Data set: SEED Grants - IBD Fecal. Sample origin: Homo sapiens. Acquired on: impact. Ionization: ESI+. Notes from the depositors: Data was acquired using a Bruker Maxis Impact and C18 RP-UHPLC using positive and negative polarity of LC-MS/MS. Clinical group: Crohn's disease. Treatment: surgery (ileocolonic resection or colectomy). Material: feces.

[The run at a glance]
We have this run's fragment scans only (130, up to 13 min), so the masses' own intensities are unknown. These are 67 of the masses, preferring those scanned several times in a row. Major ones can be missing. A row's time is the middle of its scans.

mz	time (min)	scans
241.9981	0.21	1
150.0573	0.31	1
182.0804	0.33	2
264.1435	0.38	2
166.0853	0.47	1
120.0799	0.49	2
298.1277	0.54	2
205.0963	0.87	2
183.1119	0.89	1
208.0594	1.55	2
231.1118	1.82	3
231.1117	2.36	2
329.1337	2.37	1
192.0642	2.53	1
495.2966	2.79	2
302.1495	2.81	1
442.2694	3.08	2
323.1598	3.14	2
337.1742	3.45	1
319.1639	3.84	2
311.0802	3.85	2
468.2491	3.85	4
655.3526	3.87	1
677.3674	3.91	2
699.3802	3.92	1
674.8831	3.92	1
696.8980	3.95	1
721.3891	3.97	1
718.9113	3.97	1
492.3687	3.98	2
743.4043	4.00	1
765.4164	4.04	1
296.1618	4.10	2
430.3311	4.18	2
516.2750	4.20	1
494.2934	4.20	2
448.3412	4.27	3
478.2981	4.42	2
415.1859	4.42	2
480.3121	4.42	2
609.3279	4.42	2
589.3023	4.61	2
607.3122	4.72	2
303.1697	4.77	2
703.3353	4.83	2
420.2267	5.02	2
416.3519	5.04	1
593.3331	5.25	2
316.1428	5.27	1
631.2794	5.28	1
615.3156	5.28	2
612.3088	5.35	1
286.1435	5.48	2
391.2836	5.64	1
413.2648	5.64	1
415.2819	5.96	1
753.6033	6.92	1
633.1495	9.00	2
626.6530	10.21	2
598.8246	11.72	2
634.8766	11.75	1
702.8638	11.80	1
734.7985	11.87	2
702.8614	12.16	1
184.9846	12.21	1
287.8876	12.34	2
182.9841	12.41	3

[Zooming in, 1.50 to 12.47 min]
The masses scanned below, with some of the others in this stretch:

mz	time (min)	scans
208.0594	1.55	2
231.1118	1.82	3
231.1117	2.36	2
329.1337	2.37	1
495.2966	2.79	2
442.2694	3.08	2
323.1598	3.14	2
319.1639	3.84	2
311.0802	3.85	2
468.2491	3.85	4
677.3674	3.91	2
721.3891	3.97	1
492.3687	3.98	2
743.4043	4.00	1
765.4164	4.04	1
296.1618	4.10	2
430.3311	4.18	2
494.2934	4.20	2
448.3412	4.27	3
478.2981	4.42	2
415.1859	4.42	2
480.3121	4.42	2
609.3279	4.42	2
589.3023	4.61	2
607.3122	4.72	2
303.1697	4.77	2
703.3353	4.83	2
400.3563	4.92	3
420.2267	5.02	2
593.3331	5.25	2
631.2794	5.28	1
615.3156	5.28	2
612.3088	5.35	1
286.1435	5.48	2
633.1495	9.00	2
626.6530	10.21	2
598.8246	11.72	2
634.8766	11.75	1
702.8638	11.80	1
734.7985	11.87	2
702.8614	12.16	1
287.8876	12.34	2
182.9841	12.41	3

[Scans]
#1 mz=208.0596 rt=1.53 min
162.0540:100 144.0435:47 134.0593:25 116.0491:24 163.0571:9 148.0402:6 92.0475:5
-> Ion C10H10NO4+, likely [M+H]+ of C10H9NO4; structure open. (p = 1.00).
Structure candidates for C10H9NO4 [M+H]+, most likely first: 2-(7-hydroxy-2-oxo-1,3-dihydroindol-3-yl)acetic acid, O=C(O)CC1C(=O)Nc2c(O)cccc21 14%; 2-(6-hydroxy-2-oxo-1,3-dihydroindol-3-yl)acetic acid, O=C(O)CC1C(=O)Nc2cc(O)ccc21 5%; 2-(5-hydroxy-2-oxo-1,3-dihydroindol-3-yl)acetic acid, O=C(O)CC1C(=O)Nc2ccc(O)cc21 (in silico) 3%; none of these 78%
Fragment ions: 92.0475 C6H6N+; 116.0491 C8H6N+; 134.0593 C8H8NO+; 144.0435 C9H6NO+; 162.0540 C9H8NO2+

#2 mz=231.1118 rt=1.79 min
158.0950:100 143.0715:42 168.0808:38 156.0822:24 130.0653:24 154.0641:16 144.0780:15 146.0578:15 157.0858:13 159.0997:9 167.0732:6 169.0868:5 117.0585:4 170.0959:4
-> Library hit: Tetrahydroharman-3-carboxylic acid; C13H14N2O2; [M+H]+; CC1NC(C(=O)O)Cc2c1[nH]c1ccccc21. Compound class: Harmala alkaloids.
Fragment ions: 130.0653 C9H8N+ indolylmethyl (quinolinium); 146.0578 C9H8NO+; 154.0641 C11H8N+; 158.0950 C11H12N+; 168.0808 C12H10N+; 170.0959 C12H12N+

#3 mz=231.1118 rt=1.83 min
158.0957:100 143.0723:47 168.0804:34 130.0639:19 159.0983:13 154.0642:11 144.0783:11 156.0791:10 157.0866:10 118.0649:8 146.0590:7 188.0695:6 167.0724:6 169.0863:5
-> C13H14N2O2, seen as [M+H]+. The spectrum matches Tetrahydroharman-3-carboxylic acid, CC1NC(C(=O)O)Cc2c1[nH]c1ccccc21 (MSI level 2).
Fragment ions: 118.0649 C8H8N+; 130.0639 C9H8N+ indolylmethyl (quinolinium); 146.0590 C9H8NO+; 154.0642 C11H8N+; 156.0791 C11H10N+; 158.0957 C11H12N+; 168.0804 C12H10N+; 188.0695 C11H10NO2+

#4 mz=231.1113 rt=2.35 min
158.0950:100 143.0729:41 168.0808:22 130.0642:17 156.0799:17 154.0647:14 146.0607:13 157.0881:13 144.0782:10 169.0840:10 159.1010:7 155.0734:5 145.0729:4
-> Tetrahydroharman-3-carboxylic acid, C13H14N2O2, [M+H]+, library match (level 2). SMILES CC1NC(C(=O)O)Cc2c1[nH]c1ccccc21.
Fragment ions: 130.0642 C9H8N+ indolylmethyl (quinolinium); 154.0647 C11H8N+; 156.0799 C11H10N+; 158.0950 C11H12N+; 168.0808 C12H10N+

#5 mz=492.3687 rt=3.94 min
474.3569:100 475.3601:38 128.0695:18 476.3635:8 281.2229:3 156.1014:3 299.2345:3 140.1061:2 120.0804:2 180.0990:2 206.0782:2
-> Ion C29H50NO5+, likely [M+H]+ of C29H49NO5; structure open. (p = 0.91). Likely class: Steroids and steroid derivatives.
Fragment ions: 128.0695 C6H10NO2+; 474.3569 C29H48NO4+

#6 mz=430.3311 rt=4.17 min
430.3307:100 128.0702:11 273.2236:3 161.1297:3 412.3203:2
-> The ion is C27H44NO3+. (p = 0.94).
Fragment ions: 128.0702 C6H10NO2+; 412.3203 C27H42NO2+; 430.3307 C27H44NO3+ precursor

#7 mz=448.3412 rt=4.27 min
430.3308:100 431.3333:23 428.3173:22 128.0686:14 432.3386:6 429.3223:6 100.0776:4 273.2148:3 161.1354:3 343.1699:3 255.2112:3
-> The ion is C27H46NO4+. (p = 1.00). Likely class: Steroids and steroid derivatives.
Fragment ions: 128.0686 C6H10NO2+; 430.3308 C27H44NO3+

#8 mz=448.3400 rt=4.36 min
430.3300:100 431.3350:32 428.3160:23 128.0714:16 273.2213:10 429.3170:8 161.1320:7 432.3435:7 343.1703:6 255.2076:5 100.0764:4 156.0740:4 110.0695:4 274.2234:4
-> The ion is C27H46NO4+. (p = 1.00). Likely class: Steroids and steroid derivatives.
Fragment ions: 161.1320 C12H17+; 255.2076 C19H27+; 273.2213 C19H29O+; 430.3300 C27H44NO3+

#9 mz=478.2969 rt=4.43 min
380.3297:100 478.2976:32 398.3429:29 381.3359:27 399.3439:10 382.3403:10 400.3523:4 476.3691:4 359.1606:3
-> Best ion formula, uncertain: C27H44NO4S+. (p = 0.63). Likely class: Steroids and steroid derivatives.
Fragment ions: 380.3297 C27H42N+; 478.2976 C27H44NO4S+ precursor

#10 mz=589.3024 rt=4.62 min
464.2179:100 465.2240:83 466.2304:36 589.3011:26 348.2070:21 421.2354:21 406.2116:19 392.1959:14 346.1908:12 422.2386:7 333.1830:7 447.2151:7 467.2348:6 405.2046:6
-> Ion C33H41N4O6+, likely [M+H]+ of C33H40N4O6; structure open. (p = 0.87).
Structure candidates for C33H40N4O6 [M+H]+, most likely first: CC=C1C(=CC2=NC(=Cc3[nH]c(CC4NC(=O)C(CC)=C4C)c(C)c3CCC(=O)O)C(CCC(=O)O)=C2C)NC(=O)C1C (in silico) 13%; none of these 87%
Fragment ions: 333.1830 C23H25O2+; 346.1908 C22H24N3O+; 348.2070 C22H26N3O+; 405.2046 C26H29O4+; 447.2151 C28H31O5+; 465.2240 C28H33O6+; 466.2304 C26H32N3O5+; 589.3011 C33H41N4O6+ precursor

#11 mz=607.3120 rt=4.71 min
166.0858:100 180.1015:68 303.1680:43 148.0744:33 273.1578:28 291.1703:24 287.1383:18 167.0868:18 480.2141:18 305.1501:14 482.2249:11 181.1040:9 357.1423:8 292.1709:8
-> Best ion formula, uncertain: C33H43N4O7+. (p = 0.88). Likely class: Tetrapyrroles and derivatives.
Fragment ions: 148.0744 C9H10NO+; 166.0858 C9H12NO2+; 180.1015 C10H14NO2+; 273.1578 C16H21N2O2+; 287.1383 C16H19N2O3+; 303.1680 C17H23N2O3+; 357.1423 C19H21N2O5+; 480.2141 C31H30NO4+; 482.2249 C26H32N3O6+

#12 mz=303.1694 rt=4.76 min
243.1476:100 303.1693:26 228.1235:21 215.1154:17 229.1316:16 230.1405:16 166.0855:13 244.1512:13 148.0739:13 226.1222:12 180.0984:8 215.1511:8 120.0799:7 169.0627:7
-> The ion is C17H23N2O3+. (p = 1.00). Likely class: Tetrapyrroles and derivatives.
Fragment ions: 120.0799 C8H10N+; 148.0739 C9H10NO+; 166.0855 C9H12NO2+; 169.0627 C12H9O+; 215.1154 C13H15N2O+; 215.1511 C14H19N2+; 226.1222 C15H16NO+; 229.1316 C14H17N2O+; 243.1476 C15H19N2O+; 303.1693 C17H23N2O3+ precursor

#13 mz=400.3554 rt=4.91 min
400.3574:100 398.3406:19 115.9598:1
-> Best ion formula, uncertain: C27H46NO+. A better scan would help confirm this.

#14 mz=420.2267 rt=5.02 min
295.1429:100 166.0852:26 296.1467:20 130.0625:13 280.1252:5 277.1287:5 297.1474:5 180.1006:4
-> Best ion formula, uncertain: C25H30N3O3+. (p = 0.61).
Fragment ions: 166.0852 C9H12NO2+; 180.1006 C10H14NO2+; 295.1429 C18H19N2O2+

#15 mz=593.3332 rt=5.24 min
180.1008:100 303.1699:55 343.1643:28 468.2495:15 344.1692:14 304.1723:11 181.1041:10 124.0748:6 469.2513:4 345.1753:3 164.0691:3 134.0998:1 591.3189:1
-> Ion C33H45N4O6+, likely [M+H]+ of C33H44N4O6; structure open. (p = 0.99). Likely class: Tetrapyrroles and derivatives.
Structure candidates for C33H44N4O6 [M+H]+, most likely first: Urobilinogen, CCC1=C(C)C(Cc2[nH]c(Cc3[nH]c(CC4NC(=O)C(C)=C4CC)c(C)c3CCC(=O)O)c(CCC(=O)O)c2C)NC1=O 47%; CCC1=C(C)C(Cc2[nH]c(Cc3[nH]c(CC4NC(=O)C(CC)=C4C)c(C)c3CCC(=O)O)c(CCC(=O)O)c2C)NC1=O 14%; none of these 39%
Fragment ions: 124.0748 C7H10NO+; 180.1008 C10H14NO2+

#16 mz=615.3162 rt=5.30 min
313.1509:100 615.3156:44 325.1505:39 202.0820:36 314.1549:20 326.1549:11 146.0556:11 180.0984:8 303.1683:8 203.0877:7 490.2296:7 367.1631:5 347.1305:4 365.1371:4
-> Appears at about the same time as scan 15, and the two masses fit one molecule, C33H44N4O6, as [M+H]+ there and [M+Na]+ here. [M+Na]+ of C33H44N4O6; best candidate, uncertain: Urobilinogen, CCC1=C(C)C(Cc2[nH]c(Cc3[nH]c(CC4NC(=O)C(C)=C4CC)c(C)c3CCC(=O)O)c(CCC(=O)O)c2C)NC1=O. (p = 0.56). Likely class: Tetrapyrroles and derivatives.
Structure candidates for C33H44N4O6 [M+Na]+, most likely first: Urobilinogen, CCC1=C(C)C(Cc2[nH]c(Cc3[nH]c(CC4NC(=O)C(C)=C4CC)c(C)c3CCC(=O)O)c(CCC(=O)O)c2C)NC1=O 56%; CCC1=C(C)C(Cc2[nH]c(Cc3[nH]c(CC4NC(=O)C(CC)=C4C)c(C)c3CCC(=O)O)c(CCC(=O)O)c2C)NC1=O 16%; none of these 28%
Fragment ions: 180.0984 C8H15NNaO2+; 615.3156 C33H44N4NaO6+ precursor

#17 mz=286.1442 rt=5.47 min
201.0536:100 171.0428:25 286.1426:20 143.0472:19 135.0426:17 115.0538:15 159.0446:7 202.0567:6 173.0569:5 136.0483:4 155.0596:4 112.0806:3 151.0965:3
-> Putatively Piperine (C17H19NO3, [M+H]+): O=C(C=CC=Cc1ccc2c(c1)OCO2)N1CCCCC1. Class: Alkaloids and derivatives.
Fragment ions: 115.0538 C9H7+; 135.0426 C8H7O2+; 143.0472 C10H7O+; 171.0428 C11H7O2+; 201.0536 C12H9O3+ from *C(=O)C=CC=Cc1ccc2c(c1)OCO2; 286.1426 C17H20NO3+ precursor

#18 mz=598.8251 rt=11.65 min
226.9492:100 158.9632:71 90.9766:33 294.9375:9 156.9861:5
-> Reads as inorganic or metal-containing ion. (p = 0.80)

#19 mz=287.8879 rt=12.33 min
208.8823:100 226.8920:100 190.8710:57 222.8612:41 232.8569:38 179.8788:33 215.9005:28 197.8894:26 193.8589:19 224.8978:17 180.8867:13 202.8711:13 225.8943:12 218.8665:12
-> Reads as inorganic or metal-containing ion. (p = 0.80)

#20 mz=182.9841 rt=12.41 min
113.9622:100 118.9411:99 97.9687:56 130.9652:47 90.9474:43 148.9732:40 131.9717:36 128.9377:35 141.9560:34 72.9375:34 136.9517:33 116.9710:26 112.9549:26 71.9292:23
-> Reads as inorganic or metal-containing ion. (p = 0.80)

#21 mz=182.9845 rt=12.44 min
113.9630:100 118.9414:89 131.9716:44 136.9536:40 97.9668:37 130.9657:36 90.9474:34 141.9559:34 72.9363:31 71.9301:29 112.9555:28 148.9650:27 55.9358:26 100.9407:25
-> Reads as inorganic or metal-containing ion. (p = 0.80)

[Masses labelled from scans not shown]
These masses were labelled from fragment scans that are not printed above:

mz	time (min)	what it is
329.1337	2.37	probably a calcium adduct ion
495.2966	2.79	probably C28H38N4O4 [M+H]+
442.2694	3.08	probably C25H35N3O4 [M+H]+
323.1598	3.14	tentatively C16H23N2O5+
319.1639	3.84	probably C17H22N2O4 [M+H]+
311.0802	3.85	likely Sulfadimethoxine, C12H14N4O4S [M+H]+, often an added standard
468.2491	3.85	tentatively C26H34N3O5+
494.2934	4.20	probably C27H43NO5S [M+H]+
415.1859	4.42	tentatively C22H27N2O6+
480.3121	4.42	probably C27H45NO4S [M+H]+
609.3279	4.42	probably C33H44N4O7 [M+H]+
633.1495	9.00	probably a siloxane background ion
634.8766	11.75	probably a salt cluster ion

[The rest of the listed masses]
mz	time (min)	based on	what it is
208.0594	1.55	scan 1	probably C10H9NO4 [M+H]+
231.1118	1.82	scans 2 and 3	putatively Tetrahydroharman-3-carboxylic acid, C13H14N2O2 [M+H]+
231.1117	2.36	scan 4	putatively Tetrahydroharman-3-carboxylic acid, C13H14N2O2 [M+H]+
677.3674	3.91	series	probably an ethoxylated polymer, in a series 44.026 Da apart in neutral mass
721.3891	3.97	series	probably an ethoxylated polymer, in a series 44.026 Da apart in neutral mass
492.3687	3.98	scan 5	probably C29H49NO5 [M+H]+
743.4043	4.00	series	probably an ethoxylated polymer, in a series 44.026 Da apart in neutral mass
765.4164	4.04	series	probably an ethoxylated polymer, in a series 44.026 Da apart in neutral mass
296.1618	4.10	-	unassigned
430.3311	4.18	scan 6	C27H44NO3+
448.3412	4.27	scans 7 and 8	C27H46NO4+
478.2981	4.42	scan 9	tentatively C27H44NO4S+
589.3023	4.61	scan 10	probably C33H40N4O6 [M+H]+
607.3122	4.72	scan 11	tentatively C33H43N4O7+
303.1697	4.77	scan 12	C17H23N2O3+
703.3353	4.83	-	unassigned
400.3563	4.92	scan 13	tentatively C27H46NO+
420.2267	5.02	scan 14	tentatively C25H30N3O3+
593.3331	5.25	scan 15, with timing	probably [M+H]+ of the molecule that gives 615.3156 (tentatively Urobilinogen)
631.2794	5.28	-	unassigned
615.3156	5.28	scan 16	tentatively Urobilinogen, C33H44N4O6 [M+Na]+
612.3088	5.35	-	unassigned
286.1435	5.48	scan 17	putatively Piperine, C17H19NO3 [M+H]+
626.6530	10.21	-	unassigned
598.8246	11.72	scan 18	probably an inorganic or metal-containing ion
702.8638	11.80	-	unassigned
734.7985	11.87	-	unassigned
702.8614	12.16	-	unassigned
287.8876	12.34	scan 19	probably an inorganic or metal-containing ion
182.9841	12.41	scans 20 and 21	probably an inorganic or metal-containing ion

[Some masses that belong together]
- At 5.28 min, 2 masses probably come from one molecule, tentatively Urobilinogen (C33H44N4O6): 615.3156 [M+Na]+ and 593.3331 [M+H]+.